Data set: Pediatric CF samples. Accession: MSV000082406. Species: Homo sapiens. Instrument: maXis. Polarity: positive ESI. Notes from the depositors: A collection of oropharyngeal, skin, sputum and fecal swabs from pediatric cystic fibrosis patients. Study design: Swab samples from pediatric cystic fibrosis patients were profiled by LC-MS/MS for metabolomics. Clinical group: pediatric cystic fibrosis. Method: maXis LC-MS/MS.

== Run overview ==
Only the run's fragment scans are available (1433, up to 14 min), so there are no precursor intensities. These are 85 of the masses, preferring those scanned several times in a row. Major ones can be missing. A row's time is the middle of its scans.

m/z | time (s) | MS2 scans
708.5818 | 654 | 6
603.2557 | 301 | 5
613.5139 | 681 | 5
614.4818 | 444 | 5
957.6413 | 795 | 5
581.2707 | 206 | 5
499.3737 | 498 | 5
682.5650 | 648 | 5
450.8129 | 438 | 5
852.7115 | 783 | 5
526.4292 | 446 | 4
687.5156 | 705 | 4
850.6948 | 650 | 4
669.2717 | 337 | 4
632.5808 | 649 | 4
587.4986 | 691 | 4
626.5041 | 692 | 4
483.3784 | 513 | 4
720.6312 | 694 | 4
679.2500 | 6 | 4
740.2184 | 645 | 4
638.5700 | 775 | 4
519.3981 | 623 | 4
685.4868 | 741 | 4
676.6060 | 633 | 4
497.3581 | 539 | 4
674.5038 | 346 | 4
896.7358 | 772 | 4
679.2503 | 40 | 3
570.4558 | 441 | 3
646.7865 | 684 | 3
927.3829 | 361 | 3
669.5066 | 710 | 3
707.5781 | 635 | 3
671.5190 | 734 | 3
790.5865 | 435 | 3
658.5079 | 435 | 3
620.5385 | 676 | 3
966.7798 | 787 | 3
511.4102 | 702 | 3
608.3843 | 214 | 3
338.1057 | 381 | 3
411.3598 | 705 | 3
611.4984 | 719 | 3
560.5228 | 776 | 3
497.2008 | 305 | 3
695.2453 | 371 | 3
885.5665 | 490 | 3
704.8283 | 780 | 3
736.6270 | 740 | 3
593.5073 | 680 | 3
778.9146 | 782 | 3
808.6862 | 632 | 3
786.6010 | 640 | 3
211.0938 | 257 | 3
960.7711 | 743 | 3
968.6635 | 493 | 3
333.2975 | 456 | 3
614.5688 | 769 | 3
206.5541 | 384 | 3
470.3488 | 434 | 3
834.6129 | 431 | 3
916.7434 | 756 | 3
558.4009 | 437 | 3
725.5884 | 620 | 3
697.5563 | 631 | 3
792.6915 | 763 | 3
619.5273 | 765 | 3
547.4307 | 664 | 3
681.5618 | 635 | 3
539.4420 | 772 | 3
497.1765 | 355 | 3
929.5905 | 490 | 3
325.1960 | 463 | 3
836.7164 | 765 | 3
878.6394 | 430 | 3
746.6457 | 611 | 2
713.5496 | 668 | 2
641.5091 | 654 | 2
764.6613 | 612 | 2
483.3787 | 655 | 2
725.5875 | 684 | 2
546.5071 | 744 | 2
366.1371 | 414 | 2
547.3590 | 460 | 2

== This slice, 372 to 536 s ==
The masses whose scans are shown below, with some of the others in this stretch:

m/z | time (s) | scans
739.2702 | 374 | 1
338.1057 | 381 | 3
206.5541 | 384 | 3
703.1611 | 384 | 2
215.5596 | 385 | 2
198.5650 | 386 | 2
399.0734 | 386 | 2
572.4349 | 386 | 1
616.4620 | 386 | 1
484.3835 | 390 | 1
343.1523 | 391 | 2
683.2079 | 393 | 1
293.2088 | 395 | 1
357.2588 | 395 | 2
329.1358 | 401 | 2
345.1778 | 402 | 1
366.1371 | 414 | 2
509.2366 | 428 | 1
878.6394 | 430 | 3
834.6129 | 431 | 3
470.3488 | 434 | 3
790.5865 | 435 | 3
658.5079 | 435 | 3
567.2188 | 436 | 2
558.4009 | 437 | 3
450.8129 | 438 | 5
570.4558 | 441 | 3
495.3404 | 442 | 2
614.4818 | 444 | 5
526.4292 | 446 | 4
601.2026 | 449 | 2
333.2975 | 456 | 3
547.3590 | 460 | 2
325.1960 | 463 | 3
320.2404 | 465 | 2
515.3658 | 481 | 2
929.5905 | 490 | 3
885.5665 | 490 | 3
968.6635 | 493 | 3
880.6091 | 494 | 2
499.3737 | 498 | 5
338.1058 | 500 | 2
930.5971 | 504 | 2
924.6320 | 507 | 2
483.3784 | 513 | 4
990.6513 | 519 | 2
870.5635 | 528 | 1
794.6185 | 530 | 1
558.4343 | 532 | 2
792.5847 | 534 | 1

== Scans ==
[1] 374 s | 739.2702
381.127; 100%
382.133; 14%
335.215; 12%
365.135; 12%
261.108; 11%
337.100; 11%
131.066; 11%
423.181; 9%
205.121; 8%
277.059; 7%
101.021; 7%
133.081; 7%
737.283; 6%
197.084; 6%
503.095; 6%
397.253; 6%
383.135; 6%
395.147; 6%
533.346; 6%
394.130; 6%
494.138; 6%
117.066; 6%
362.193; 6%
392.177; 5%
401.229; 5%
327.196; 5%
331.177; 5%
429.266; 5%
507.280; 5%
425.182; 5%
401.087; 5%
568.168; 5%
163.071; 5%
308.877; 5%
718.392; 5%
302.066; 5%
Ion formula C40H44NaO12+; adduct and structure open.

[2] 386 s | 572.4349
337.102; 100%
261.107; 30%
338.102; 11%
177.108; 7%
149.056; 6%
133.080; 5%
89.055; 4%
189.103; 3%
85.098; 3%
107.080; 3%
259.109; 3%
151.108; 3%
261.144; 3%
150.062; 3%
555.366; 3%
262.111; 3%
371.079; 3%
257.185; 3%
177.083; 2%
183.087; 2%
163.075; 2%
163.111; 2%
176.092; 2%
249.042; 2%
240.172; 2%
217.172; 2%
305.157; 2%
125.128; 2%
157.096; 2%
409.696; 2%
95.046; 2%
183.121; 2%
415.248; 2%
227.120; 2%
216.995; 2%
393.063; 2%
Ion formula probably C28H62NO10+. The call may need more than this one scan. Much of the strong signal is not assigned to this ion.

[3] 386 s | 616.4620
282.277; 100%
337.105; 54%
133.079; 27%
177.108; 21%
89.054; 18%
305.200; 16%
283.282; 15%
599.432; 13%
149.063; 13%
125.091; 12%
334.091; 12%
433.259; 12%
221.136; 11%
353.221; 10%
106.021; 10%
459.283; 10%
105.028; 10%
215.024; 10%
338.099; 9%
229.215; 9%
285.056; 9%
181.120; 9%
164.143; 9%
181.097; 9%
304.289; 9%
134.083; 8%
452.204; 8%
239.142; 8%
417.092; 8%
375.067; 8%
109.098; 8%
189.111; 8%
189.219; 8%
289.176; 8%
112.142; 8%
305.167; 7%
Ion formula probably C30H66NO11+. The call may need more than this one scan.

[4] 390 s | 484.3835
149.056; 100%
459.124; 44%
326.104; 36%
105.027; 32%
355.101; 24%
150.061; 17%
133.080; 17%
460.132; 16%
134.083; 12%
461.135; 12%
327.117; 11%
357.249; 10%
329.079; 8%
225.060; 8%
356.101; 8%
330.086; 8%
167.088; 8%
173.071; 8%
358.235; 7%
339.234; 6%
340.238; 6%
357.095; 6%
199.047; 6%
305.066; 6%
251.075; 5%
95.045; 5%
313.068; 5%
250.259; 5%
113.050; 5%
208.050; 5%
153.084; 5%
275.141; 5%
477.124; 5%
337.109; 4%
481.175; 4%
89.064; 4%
Ion formula probably C24H54NO8+. The call may need more than this one scan. Much of the strong signal is not assigned to this ion.

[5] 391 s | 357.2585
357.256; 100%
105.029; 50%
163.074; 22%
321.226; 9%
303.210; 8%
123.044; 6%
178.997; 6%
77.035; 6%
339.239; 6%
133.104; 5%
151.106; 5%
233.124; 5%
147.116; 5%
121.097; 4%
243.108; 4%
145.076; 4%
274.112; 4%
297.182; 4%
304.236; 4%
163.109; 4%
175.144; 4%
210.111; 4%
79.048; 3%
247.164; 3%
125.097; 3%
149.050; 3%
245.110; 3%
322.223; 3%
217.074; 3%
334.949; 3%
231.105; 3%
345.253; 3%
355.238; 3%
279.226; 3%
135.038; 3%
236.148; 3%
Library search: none. No formula scored well. Fragments with one fitting formula: 147.116 C11H15+, 123.044 C7H7O2+.

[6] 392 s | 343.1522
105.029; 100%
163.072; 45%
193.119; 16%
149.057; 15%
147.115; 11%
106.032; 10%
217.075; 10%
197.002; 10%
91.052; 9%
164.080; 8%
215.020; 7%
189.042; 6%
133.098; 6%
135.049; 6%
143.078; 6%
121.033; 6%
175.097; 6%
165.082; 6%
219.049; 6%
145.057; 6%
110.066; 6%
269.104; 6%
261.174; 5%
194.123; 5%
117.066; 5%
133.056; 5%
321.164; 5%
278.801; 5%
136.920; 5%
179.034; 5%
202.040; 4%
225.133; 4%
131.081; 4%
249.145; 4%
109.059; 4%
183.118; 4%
Ion formula C20H23O5+; adduct and structure open. Much of the strong signal is not assigned to this ion.

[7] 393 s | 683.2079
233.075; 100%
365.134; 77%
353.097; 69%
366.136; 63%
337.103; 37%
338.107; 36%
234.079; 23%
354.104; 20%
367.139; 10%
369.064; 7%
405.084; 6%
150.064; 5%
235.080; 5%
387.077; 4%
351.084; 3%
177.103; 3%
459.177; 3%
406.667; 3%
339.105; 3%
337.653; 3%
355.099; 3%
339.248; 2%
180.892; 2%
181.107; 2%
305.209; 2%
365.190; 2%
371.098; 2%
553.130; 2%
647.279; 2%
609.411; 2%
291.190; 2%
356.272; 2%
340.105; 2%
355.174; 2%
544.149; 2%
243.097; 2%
C36H36NaO12+; most likely C18H18O6 as [2M+Na]+. No structure assigned. Another ion of the same compound would help confirm this.

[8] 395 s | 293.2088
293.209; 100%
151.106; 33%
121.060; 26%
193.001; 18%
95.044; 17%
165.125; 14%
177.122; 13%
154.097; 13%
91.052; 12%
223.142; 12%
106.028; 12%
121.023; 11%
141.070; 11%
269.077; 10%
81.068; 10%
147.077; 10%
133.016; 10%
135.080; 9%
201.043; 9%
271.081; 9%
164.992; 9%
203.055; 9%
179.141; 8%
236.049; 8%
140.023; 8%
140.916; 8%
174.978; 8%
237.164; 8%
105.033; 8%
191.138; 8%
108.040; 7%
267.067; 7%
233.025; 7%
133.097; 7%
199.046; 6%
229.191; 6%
Ion formula probably C18H29O3+. This scan alone may not settle the call. Much of the strong signal is not assigned to this ion.

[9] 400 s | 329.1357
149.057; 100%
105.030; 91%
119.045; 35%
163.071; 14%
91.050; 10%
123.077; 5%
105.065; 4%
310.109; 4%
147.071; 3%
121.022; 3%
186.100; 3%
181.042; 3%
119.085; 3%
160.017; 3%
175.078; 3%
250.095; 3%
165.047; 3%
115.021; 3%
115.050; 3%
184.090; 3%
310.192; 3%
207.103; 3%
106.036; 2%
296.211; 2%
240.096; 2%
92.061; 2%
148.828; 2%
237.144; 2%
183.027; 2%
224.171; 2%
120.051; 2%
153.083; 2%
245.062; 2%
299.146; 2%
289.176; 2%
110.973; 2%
Ion formula probably C19H21O5+. This scan alone may not settle the call. Much of the strong signal is not assigned to this ion.

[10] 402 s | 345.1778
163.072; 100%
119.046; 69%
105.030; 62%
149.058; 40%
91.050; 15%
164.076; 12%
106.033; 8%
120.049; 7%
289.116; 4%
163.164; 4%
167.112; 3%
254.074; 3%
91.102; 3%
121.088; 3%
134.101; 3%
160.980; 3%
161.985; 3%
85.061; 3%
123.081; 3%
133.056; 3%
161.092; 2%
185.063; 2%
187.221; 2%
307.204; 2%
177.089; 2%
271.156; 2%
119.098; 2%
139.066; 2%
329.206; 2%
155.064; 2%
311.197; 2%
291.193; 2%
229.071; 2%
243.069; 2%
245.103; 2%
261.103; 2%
Ion formula probably C19H25N2O4+.

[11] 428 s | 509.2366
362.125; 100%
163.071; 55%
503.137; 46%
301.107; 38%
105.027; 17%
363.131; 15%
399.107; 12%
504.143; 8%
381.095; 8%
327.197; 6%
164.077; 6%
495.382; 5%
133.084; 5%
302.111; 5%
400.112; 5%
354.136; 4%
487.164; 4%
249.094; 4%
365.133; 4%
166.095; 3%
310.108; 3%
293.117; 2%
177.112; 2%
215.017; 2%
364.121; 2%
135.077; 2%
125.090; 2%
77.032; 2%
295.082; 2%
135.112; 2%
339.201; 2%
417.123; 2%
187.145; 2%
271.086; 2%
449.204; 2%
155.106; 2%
Ion formula probably C26H37O10+. The call may need more than this one scan. Much of the strong signal is not assigned to this ion.

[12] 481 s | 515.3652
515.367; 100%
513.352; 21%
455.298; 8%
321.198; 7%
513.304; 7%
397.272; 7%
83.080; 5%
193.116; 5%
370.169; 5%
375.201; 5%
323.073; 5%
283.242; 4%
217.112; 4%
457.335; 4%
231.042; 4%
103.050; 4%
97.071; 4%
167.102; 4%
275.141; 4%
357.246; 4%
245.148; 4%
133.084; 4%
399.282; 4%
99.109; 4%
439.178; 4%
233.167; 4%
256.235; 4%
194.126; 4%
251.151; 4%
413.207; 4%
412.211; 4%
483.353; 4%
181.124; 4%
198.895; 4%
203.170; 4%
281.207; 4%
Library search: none. No formula scored well. Fragments with one fitting formula: 103.050 C3H7N2O2+.

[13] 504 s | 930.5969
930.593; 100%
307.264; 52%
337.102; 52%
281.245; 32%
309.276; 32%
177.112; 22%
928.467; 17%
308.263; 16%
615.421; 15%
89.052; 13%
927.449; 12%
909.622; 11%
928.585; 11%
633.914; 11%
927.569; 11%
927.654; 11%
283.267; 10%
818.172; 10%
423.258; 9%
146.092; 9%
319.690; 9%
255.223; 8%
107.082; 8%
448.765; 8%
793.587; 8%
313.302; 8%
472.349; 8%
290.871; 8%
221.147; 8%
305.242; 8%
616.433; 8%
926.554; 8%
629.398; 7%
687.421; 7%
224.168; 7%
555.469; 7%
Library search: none. No formula scored well.

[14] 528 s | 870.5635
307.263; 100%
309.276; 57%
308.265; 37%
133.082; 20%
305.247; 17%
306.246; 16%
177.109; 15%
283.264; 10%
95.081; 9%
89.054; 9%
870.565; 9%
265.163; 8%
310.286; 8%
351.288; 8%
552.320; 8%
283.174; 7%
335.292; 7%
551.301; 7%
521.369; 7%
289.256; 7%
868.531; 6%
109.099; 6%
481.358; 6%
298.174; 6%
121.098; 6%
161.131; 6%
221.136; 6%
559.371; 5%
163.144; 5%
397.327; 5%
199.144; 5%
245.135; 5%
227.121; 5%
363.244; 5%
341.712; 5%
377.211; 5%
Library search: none. No formula scored well. Fragments with one fitting formula: 163.144 C7H19N2O2+, 161.131 C12H17+.

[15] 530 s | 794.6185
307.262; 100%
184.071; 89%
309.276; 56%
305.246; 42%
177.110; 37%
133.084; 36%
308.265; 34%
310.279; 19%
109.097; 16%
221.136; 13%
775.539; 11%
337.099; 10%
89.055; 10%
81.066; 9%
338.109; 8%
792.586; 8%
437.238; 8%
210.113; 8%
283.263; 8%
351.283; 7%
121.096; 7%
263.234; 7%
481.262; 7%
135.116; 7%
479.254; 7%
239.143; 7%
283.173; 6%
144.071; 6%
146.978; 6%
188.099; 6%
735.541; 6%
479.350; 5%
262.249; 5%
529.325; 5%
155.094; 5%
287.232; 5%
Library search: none. No formula scored well. Fragments with one fitting formula: 135.116 C10H15+, 121.096 C4H13N2O2+.

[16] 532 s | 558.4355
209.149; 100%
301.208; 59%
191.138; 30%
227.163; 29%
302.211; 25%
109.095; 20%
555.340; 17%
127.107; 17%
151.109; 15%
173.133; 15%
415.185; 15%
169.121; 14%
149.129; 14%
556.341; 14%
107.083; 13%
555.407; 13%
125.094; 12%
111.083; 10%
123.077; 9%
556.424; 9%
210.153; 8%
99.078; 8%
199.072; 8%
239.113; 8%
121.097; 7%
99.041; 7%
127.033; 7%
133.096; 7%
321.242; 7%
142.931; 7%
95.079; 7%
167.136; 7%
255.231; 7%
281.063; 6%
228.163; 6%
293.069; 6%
Ion formula probably C31H60NO7+. This scan alone may not settle the call. Much of the strong signal is not assigned to this ion.

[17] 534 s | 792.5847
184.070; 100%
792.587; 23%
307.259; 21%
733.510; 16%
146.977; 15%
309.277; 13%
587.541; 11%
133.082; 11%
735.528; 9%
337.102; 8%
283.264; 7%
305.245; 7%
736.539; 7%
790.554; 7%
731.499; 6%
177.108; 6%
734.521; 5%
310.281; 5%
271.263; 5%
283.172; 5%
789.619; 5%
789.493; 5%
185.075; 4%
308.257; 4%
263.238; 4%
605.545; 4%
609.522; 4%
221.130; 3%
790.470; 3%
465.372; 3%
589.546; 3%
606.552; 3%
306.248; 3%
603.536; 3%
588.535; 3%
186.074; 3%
Ion formula probably C46H83NO7P+. This scan alone may not settle the call.

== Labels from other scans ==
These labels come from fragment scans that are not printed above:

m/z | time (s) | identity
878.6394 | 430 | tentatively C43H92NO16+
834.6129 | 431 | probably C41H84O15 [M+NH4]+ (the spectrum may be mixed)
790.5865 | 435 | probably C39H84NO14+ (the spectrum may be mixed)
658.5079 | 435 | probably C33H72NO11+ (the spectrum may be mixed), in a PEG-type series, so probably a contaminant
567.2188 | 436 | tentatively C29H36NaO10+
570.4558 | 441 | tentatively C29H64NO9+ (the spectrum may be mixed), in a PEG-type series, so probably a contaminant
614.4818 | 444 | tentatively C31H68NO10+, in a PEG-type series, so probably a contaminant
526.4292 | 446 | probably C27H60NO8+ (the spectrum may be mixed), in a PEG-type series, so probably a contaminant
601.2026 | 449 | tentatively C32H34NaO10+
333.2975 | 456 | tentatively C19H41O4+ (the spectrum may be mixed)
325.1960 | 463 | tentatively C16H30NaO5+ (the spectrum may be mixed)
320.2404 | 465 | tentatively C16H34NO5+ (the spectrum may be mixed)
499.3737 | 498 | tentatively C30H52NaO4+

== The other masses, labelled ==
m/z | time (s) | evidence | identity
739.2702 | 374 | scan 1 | C40H44NaO12+
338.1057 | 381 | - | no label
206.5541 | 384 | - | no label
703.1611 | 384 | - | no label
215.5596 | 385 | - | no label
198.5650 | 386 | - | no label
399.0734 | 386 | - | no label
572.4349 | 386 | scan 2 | tentatively C28H62NO10+ (the spectrum may be mixed)
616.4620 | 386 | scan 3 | tentatively C30H66NO11+
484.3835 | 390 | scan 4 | tentatively C24H54NO8+ (the spectrum may be mixed)
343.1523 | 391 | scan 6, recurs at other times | probably C20H23O5+ (the spectrum may be mixed) (perhaps background, or a peak's tail)
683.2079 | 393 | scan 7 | probably C18H18O6 [2M+Na]+
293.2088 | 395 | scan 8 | tentatively C18H29O3+ (the spectrum may be mixed)
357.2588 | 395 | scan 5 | no label
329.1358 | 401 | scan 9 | tentatively C19H21O5+ (the spectrum may be mixed)
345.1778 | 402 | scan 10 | tentatively C19H25N2O4+
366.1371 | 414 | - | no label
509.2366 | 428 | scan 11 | tentatively C26H37O10+ (the spectrum may be mixed)
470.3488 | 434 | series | probably a PEG-type polymer or detergent, in a series with steps of C2H4O
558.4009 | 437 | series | probably a PEG-type polymer or detergent, in a series with steps of C2H4O
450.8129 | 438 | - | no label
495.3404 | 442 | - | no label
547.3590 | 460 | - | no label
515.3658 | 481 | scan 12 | no label
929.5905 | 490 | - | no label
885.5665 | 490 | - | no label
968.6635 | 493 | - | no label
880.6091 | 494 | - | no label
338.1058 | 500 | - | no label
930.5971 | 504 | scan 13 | no label
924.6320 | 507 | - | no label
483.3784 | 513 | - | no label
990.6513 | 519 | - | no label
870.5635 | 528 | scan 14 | no label
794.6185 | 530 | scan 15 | no label
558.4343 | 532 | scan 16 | tentatively C31H60NO7+ (the spectrum may be mixed)
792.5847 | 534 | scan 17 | tentatively C46H83NO7P+